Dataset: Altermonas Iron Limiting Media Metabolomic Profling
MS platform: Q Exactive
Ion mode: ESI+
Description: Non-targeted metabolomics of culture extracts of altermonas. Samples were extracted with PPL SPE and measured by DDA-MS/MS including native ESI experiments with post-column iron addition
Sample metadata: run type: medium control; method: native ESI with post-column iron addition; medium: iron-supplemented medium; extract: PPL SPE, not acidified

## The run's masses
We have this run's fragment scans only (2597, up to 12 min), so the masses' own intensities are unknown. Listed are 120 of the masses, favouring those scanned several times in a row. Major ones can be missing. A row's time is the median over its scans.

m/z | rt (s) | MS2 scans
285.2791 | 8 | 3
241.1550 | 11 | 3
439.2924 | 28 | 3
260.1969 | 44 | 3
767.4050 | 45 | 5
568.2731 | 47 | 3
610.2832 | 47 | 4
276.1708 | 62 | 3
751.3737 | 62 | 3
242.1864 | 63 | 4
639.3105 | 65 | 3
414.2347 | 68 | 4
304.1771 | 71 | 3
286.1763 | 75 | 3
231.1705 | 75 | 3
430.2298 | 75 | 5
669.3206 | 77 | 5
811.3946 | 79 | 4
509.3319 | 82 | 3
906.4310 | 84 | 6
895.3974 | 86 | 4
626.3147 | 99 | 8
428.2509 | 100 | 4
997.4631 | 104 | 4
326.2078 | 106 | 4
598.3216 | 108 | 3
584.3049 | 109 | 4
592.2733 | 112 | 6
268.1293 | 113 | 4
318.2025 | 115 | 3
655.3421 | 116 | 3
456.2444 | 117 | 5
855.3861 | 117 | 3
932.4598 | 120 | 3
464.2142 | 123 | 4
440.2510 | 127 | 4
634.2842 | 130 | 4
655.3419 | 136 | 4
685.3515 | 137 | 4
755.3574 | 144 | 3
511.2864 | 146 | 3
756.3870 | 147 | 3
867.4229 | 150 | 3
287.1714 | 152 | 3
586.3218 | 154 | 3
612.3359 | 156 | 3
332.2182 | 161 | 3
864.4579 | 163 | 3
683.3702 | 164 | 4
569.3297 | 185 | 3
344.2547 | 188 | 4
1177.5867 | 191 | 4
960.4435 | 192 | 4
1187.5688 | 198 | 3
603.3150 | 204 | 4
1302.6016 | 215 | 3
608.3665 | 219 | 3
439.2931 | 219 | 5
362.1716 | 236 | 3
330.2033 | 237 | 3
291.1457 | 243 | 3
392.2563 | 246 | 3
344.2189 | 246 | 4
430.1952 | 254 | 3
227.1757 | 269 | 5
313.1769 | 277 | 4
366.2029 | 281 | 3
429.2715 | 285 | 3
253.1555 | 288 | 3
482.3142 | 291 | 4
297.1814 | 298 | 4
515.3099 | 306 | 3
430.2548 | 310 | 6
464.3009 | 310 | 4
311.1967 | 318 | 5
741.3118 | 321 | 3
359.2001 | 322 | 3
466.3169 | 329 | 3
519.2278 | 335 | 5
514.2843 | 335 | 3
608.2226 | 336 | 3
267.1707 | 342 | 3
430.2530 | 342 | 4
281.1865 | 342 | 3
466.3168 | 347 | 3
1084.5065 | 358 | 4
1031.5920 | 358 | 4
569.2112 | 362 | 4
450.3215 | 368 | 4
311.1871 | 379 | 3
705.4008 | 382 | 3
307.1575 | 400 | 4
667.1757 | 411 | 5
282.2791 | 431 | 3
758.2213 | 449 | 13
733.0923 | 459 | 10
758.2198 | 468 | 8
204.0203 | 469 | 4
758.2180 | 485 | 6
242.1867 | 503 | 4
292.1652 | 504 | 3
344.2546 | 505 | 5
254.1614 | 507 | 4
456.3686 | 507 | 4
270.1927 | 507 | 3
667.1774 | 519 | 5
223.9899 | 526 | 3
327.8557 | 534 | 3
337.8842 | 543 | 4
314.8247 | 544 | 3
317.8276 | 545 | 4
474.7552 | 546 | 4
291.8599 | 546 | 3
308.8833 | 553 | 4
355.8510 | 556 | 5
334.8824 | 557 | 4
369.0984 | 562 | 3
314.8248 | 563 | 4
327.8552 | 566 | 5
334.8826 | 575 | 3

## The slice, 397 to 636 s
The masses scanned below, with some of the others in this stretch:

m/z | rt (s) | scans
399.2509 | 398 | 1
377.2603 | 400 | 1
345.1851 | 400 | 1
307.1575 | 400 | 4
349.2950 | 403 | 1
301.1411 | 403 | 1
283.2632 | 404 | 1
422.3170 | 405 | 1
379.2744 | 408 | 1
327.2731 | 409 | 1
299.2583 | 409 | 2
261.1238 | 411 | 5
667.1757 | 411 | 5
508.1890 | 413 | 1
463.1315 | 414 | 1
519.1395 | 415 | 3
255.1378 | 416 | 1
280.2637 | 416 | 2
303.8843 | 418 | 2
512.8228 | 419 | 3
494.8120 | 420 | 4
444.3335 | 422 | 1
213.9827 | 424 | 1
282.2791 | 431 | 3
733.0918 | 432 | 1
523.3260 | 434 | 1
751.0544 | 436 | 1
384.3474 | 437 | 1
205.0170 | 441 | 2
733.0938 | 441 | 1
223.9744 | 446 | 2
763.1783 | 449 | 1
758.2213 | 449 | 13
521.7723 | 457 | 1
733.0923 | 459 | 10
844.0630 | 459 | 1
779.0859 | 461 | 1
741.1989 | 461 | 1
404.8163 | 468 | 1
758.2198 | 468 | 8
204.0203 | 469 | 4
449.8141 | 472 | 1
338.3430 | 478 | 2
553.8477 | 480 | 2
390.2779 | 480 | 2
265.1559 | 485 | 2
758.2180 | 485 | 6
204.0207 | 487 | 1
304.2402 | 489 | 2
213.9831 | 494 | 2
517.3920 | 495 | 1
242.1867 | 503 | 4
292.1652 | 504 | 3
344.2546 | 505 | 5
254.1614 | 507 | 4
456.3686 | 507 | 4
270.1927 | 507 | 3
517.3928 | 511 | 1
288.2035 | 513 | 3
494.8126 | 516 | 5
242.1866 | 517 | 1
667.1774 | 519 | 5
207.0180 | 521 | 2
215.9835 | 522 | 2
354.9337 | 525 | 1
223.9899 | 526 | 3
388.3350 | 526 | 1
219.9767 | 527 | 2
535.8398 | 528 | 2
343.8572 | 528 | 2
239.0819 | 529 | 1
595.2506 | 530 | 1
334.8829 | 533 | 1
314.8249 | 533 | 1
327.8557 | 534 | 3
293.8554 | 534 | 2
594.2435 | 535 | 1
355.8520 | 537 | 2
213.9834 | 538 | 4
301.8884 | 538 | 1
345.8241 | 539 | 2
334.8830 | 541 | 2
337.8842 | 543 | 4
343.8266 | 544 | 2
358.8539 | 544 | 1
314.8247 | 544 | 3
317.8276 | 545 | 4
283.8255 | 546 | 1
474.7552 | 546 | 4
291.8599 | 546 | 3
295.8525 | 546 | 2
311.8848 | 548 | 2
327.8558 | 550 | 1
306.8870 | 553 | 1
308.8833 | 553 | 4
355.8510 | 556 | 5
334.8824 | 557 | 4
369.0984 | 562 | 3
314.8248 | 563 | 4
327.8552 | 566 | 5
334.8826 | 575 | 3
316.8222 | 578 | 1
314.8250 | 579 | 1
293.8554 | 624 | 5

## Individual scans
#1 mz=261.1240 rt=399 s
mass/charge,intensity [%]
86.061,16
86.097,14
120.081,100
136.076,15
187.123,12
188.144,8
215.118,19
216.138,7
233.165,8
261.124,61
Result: [M+H]+ of C14H16N2O3; probably cyclo(-L-Phe-D-6-Hyp), O=C1C(Cc2ccccc2)N=C(O)C2(O)CCCN12 or a near isomer. Class: Carboxylic acids and derivatives.
Peaks: m/z 86.061 C4H8NO+ (C10H9NO2 lost); m/z 86.097 C5H12N+ (C9H5NO3 lost); m/z 120.081 C8H10N+ (C6H7NO3 lost); m/z 136.076 C8H10NO+ (C6H7NO2 lost); m/z 187.123 C12H15N2+ (C2H2O3 lost); m/z 215.118 C13H15N2O+ (CH2O2 lost); m/z 261.124 C14H17N2O3+ precursor

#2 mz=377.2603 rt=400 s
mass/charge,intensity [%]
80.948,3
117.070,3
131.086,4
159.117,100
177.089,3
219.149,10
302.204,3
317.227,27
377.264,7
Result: Ion formula probably C25H33N2O+.
Possible structures for C25H32N2O [M+H]+ (probability): 1,3-bis[2-(3-prop-1-en-2-ylphenyl)propan-2-yl]urea, C=C(C)c1cccc(C(C)(C)NC(=O)NC(C)(C)c2cccc(C(=C)C)c2)c1: 0.39; other: 0.61
Peaks: m/z 131.086 C10H11+; m/z 159.117 C12H15+; m/z 219.149 C13H19N2O+ (C12H14 lost); m/z 317.227 C24H29+ (CH4N2O lost); m/z 377.264 C25H33N2O+ precursor

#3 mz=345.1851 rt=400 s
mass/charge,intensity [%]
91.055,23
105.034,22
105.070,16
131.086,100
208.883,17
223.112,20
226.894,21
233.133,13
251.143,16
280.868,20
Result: Ion formula probably C24H25O2+.
Peaks: m/z 91.055 C7H7+; m/z 105.034 C7H5O+; m/z 105.070 C8H9+; m/z 131.086 C10H11+; m/z 223.112 C16H15O+ (C8H10O lost); m/z 233.133 C18H17+ (C6H8O2 lost); m/z 251.143 C18H19O+ (C6H6O lost)

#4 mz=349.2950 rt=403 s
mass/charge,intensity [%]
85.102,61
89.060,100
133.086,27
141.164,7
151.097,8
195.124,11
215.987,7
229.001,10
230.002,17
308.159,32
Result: C19H41O5+; most likely C19H40O5 as [M+H]+. No structure assigned. Class: Organooxygen compounds.
Possible structures for C19H40O5 [M+H]+ (probability): CCCCCCCCCCOCCOCCOCCOCC(C)O (in silico): 0.08; CCCCCCCCCCOCC(C)OCCOCCOCCO (in silico): 0.03; CCCCCCCCCCOCCOCCOCCOCCCO (in silico): 0.03; other: 0.86
Peaks: m/z 85.102 C6H13+; m/z 141.164 C10H21+; m/z 151.097 C6H15O4+ (C13H26O lost); m/z 195.124 C8H19O5+ (C11H22 lost)

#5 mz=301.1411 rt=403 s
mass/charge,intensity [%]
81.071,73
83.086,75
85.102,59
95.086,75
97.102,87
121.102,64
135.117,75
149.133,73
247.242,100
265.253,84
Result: Ion formula probably C16H22NaO4+. This scan alone may not settle the call.
Peaks: m/z 81.071 C6H9+; m/z 83.086 C6H11+; m/z 85.102 C6H13+; m/z 95.086 C7H11+; m/z 97.102 C7H13+; m/z 121.102 C9H13+ (C7H9NaO4 lost); m/z 135.117 C10H15+ (C6H7NaO4 lost); m/z 149.133 C11H17+ (C5H5NaO4 lost)

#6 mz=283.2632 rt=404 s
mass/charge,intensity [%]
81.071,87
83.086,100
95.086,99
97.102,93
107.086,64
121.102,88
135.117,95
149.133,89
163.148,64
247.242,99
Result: Composition C18H35O2+; not identified further.
Peaks: m/z 81.071 C6H9+; m/z 83.086 C6H11+; m/z 95.086 C7H11+ (C11H24O2 lost); m/z 97.102 C7H13+ (C11H22O2 lost); m/z 107.086 C8H11+; m/z 121.102 C9H13+; m/z 135.117 C10H15+; m/z 149.133 C11H17+; m/z 247.242 C18H31+ (2 H2O lost)

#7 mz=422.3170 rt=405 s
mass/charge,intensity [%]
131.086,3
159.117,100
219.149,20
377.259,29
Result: Composition C27H40N3O+; not identified further.
Peaks: m/z 159.117 C12H15+; m/z 219.149 C13H19N2O+; m/z 377.259 C25H33N2O+ (C2H7N lost)

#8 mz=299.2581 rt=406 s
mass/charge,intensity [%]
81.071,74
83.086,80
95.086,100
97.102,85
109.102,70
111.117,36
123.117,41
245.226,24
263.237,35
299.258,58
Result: Composition C18H35O3+; not identified further.
Peaks: m/z 81.071 C6H9+; m/z 83.086 C6H11+; m/z 95.086 C7H11+; m/z 97.102 C7H13+; m/z 109.102 C8H13+ (C10H22O3 lost); m/z 111.117 C8H15+ (C10H20O3 lost); m/z 123.117 C9H15+ (C9H20O3 lost); m/z 245.226 C18H29+ (3 H2O lost); m/z 263.237 C18H31O+ (2 H2O lost); m/z 299.258 C18H35O3+ precursor

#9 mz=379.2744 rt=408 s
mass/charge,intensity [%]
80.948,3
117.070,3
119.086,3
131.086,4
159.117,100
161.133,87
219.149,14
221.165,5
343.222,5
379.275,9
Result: Composition C25H35N2O+; not identified further.
Peaks: m/z 159.117 C12H15+; m/z 161.133 C12H17+; m/z 219.149 C13H19N2O+ (C12H16 lost); m/z 221.165 C13H21N2O+ (C12H14 lost); m/z 379.275 C25H35N2O+ precursor

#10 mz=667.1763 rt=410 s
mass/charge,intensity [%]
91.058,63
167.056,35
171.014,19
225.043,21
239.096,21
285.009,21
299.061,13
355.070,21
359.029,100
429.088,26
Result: Reads as siloxane background ion.

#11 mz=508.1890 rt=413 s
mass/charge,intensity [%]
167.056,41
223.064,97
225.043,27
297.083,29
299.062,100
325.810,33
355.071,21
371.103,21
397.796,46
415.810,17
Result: Reads as siloxane background ion.

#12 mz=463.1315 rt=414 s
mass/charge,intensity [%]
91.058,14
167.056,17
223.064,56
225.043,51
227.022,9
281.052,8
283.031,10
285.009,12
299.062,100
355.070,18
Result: Reads as siloxane background ion.

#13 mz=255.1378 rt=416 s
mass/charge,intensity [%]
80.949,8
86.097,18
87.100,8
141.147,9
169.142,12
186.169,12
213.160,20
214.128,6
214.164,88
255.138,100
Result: Fragments with one fitting formula: 86.097 C5H12N+.

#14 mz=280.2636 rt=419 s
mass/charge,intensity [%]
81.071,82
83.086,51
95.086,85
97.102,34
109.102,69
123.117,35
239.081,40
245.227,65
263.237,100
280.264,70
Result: Composition C18H34NO+; not identified further.
Peaks: m/z 81.071 C6H9+ (C12H25NO lost); m/z 83.086 C6H11+ (C12H23NO lost); m/z 95.086 C7H11+ (C11H23NO lost); m/z 97.102 C7H13+ (C11H21NO lost); m/z 109.102 C8H13+ (C10H21NO lost); m/z 123.117 C9H15+ (C9H19NO lost); m/z 245.227 C18H29+ (H2O + NH3 lost); m/z 263.237 C18H31O+ (NH3 lost); m/z 280.264 C18H34NO+ precursor

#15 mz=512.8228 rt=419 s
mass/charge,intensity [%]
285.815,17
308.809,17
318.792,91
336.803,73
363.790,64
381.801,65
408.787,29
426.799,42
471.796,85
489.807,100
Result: Reads as inorganic or metal-containing ion.

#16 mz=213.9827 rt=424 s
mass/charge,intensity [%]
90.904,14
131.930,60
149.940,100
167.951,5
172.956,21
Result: Reads as inorganic or metal-containing ion.

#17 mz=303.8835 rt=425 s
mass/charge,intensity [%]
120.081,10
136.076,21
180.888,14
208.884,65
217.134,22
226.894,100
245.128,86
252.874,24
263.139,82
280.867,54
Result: Unassigned.

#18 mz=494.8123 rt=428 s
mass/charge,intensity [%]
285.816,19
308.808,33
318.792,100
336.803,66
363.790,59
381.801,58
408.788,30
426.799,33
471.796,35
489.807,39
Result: Reads as inorganic or metal-containing ion.

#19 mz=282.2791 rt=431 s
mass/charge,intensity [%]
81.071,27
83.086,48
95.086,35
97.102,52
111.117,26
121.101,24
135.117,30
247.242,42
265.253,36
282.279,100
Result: A weak lead: FA 18:1 amide, C18H35NO, [M+H]+.
Peaks: m/z 81.071 C6H9+; m/z 83.086 C6H11+ (C12H25NO lost); m/z 95.086 C7H11+ (C11H25NO lost); m/z 97.102 C7H13+ (C11H23NO lost); m/z 111.117 C8H15+ (C10H21NO lost); m/z 121.101 C9H13+; m/z 135.117 C10H15+; m/z 247.242 C18H31+ (H2O + NH3 lost); m/z 265.253 C18H33O+ (NH3 lost); m/z 282.279 C18H36NO+ precursor

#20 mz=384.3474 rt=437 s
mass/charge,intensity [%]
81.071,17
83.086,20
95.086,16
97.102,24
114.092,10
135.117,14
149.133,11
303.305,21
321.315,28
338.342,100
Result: C23H46NO3+; most likely C23H45NO3 as [M+H]+. No structure assigned.
Possible structures for C23H45NO3 [M+H]+ (probability): 23-amino-23-oxotricosanoic acid, NC(=O)CCCCCCCCCCCCCCCCCCCCCC(=O)O: 0.14; other: 0.86
Peaks: m/z 81.071 C6H9+; m/z 83.086 C6H11+; m/z 95.086 C7H11+; m/z 97.102 C7H13+; m/z 114.092 C6H12NO+; m/z 135.117 C10H15+; m/z 149.133 C11H17+; m/z 303.305 C22H39+; m/z 321.315 C22H41O+ (CH5NO2 lost); m/z 338.342 C22H44NO+ (CH2O2 lost)

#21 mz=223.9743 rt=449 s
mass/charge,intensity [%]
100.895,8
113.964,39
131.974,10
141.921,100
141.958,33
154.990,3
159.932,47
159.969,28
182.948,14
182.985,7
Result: Reads as inorganic or metal-containing ion.

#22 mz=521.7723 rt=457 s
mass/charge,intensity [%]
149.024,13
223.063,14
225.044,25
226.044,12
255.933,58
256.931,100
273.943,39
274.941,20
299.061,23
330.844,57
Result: Reads as inorganic or metal-containing ion.

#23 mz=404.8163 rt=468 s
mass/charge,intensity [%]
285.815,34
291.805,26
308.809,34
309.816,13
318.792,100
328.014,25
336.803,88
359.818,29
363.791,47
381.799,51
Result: Reads as inorganic or metal-containing ion.

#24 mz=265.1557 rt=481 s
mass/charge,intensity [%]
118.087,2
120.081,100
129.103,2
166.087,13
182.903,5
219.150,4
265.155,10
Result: [M+H]+ of C14H20N2O3; probably Phenylalanylvaline, CC(C)C(NC(=O)C(N)Cc1ccccc1)C(=O)O or a near isomer. Class: Carboxylic acids and derivatives.
Possible structures for C14H20N2O3 [M+H]+ (probability): Phenylalanylvaline, CC(C)C(NC(=O)C(N)Cc1ccccc1)C(=O)O: 0.40; other: 0.60
Peaks: m/z 120.081 C8H10N+ (C6H11NO3 lost); m/z 166.087 C9H12NO2+ (C5H9NO lost); m/z 265.155 C14H21N2O3+ precursor

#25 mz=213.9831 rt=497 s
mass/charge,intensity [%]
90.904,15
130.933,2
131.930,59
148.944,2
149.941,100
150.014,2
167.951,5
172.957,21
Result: Reads as inorganic or metal-containing ion.

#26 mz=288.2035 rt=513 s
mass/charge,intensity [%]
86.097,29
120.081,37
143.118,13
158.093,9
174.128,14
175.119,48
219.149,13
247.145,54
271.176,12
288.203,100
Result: C12H26N5O3+; most likely C12H25N5O3 as [M+H]+. No structure assigned. Class: Carboxylic acids and derivatives.
Peaks: m/z 86.097 C5H12N+; m/z 120.081 C8H10N+; m/z 143.118 C7H15N2O+ (C5H11N3O2 lost); m/z 158.093 C6H12N3O2+ (C6H14N2O lost); m/z 175.119 C6H15N4O2+ (C6H11NO lost); m/z 219.149 C11H17N5+•; m/z 271.176 C12H23N4O3+ (NH3 lost); m/z 288.203 C12H26N5O3+ precursor

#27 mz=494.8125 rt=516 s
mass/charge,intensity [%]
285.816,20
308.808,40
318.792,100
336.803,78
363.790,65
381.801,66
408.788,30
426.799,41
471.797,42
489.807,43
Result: Reads as inorganic or metal-containing ion.

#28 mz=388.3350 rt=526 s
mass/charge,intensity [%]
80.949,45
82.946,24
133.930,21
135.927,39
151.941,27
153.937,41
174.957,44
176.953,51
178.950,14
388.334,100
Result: Not annotated.

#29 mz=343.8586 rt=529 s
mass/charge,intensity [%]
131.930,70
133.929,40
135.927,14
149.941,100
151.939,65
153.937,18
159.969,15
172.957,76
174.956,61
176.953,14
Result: Reads as inorganic or metal-containing ion.

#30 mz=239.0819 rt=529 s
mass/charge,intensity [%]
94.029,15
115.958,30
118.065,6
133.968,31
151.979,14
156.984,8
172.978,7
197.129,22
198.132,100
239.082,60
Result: Ion formula probably C14H11N2O2+. The call may need more than this one scan. Some main peaks are unassigned, so the spectrum may be mixed.

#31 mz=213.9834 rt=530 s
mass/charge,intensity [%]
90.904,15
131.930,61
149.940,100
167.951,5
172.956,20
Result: Reads as inorganic or metal-containing ion.

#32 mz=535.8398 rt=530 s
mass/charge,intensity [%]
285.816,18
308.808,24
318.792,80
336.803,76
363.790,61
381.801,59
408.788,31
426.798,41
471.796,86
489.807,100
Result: Reads as inorganic or metal-containing ion.

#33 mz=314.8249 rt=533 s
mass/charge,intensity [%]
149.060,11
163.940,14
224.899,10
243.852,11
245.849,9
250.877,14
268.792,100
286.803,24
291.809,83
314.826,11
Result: Reads as inorganic or metal-containing ion.

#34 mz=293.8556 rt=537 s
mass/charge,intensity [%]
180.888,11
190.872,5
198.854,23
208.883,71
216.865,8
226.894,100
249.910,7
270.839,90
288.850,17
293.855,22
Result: Reads as inorganic or metal-containing ion.

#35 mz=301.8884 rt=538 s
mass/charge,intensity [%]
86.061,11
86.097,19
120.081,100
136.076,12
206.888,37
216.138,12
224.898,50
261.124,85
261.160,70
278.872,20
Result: Fragments with one fitting formula: 86.097 C5H12N+, 86.061 C4H8NO+.

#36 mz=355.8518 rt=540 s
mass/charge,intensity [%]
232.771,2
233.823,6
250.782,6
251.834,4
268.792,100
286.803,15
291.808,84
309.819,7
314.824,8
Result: Reads as inorganic or metal-containing ion.

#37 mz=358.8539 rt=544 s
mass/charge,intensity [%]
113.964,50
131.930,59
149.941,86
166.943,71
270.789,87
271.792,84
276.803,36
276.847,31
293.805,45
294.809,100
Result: Reads as inorganic or metal-containing ion.

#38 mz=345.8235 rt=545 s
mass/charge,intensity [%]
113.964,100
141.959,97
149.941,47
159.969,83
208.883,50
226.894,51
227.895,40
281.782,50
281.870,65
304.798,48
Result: Reads as inorganic or metal-containing ion.

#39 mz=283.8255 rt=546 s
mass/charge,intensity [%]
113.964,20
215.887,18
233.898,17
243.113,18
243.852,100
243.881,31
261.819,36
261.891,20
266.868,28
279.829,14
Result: Reads as inorganic or metal-containing ion.

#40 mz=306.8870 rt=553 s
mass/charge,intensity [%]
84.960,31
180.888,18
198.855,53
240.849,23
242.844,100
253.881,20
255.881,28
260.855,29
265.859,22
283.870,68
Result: Reads as inorganic or metal-containing ion.

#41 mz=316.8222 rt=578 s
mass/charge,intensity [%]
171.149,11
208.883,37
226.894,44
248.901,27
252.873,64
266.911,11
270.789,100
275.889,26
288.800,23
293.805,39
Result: Reads as inorganic or metal-containing ion.

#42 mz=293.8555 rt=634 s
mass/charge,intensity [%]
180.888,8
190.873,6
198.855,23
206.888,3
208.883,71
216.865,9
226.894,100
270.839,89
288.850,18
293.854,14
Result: Reads as inorganic or metal-containing ion.

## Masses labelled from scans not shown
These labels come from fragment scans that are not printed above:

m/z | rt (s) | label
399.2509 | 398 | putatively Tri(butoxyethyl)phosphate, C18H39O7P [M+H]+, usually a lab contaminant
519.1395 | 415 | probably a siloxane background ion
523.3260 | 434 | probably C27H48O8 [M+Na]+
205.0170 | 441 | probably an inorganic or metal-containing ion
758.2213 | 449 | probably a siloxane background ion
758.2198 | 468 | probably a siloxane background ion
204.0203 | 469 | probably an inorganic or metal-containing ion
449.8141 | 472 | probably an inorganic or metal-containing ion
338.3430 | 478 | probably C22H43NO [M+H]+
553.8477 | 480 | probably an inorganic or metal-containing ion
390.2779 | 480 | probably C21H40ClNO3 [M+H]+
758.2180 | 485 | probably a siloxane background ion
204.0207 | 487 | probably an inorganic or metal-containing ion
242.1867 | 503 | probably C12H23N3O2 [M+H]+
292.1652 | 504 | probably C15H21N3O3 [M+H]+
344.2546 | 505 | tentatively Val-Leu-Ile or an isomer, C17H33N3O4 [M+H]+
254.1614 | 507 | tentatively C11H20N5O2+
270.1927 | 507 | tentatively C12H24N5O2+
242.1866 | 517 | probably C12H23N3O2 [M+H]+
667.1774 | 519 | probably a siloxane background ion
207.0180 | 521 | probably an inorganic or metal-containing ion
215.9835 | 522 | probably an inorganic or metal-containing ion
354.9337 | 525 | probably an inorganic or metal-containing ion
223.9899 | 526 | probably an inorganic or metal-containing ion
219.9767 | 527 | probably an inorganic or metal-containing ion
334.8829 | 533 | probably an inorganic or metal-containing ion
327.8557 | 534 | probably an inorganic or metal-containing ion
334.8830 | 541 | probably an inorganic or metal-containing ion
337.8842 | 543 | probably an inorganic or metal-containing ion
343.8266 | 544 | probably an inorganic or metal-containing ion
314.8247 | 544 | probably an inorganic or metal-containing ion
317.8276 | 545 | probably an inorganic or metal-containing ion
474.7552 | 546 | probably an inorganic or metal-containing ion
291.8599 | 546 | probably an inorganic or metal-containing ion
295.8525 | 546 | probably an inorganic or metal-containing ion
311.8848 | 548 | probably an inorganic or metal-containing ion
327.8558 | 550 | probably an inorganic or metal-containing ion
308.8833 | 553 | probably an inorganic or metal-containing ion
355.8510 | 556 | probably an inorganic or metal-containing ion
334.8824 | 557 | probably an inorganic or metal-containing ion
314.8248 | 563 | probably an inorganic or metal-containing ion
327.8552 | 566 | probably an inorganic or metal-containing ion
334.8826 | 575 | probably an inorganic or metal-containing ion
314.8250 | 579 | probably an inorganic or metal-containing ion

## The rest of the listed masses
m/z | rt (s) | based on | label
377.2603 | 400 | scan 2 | tentatively C25H33N2O+
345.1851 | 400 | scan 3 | tentatively C24H25O2+
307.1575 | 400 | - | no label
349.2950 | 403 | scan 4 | probably C19H40O5 [M+H]+
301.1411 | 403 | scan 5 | tentatively C16H22NaO4+
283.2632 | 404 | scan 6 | C18H35O2+
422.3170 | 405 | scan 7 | C27H40N3O+
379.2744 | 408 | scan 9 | C25H35N2O+
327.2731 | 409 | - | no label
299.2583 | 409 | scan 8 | C18H35O3+
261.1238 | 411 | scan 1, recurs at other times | likely cyclo(-L-Phe-D-6-Hyp) or an isomer, C14H16N2O3 [M+H]+ (perhaps background, or a peak's tail)
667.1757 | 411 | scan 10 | probably a siloxane background ion
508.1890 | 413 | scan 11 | probably a siloxane background ion
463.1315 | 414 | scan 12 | probably a siloxane background ion
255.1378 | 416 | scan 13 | no label
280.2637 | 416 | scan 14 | C18H34NO+
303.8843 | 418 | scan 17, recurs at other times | no label (perhaps background, or a peak's tail)
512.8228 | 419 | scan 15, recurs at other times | probably an inorganic or metal-containing ion (perhaps background, or a peak's tail)
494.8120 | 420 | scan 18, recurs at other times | probably an inorganic or metal-containing ion (perhaps background, or a peak's tail)
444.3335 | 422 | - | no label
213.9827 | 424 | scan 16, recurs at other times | probably an inorganic or metal-containing ion (perhaps background, or a peak's tail)
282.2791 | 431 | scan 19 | tentatively FA 18:1 amide, C18H35NO [M+H]+, usually a lab contaminant
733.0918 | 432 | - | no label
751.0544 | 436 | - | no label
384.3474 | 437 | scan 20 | probably C23H45NO3 [M+H]+
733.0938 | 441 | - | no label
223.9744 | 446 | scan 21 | probably an inorganic or metal-containing ion
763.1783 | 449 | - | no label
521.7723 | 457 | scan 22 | probably an inorganic or metal-containing ion
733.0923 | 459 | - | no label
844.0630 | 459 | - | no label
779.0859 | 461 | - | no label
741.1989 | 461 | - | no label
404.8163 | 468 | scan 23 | probably an inorganic or metal-containing ion
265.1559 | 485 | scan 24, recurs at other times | likely Phenylalanylvaline or an isomer, C14H20N2O3 [M+H]+ (perhaps background, or a peak's tail)
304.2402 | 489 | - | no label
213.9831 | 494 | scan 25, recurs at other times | probably an inorganic or metal-containing ion (perhaps background, or a peak's tail)
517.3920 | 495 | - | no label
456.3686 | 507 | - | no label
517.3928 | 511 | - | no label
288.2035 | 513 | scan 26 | probably C12H25N5O3 [M+H]+
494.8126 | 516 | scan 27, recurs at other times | probably an inorganic or metal-containing ion (perhaps background, or a peak's tail)
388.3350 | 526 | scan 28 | no label
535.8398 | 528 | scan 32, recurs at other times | probably an inorganic or metal-containing ion (perhaps background, or a peak's tail)
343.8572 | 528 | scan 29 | probably an inorganic or metal-containing ion
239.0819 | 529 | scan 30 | tentatively C14H11N2O2+ (the spectrum may be mixed)
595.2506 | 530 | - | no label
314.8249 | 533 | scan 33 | probably an inorganic or metal-containing ion
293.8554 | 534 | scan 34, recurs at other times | probably an inorganic or metal-containing ion (perhaps background, or a peak's tail)
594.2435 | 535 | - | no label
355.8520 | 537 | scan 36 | probably an inorganic or metal-containing ion
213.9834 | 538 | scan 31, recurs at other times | probably an inorganic or metal-containing ion (perhaps background, or a peak's tail)
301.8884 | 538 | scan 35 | no label
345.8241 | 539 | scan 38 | probably an inorganic or metal-containing ion
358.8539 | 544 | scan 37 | probably an inorganic or metal-containing ion
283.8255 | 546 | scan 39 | probably an inorganic or metal-containing ion
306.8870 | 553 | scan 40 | probably an inorganic or metal-containing ion
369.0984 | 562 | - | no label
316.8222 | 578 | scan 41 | probably an inorganic or metal-containing ion
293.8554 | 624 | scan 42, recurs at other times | probably an inorganic or metal-containing ion (perhaps background, or a peak's tail)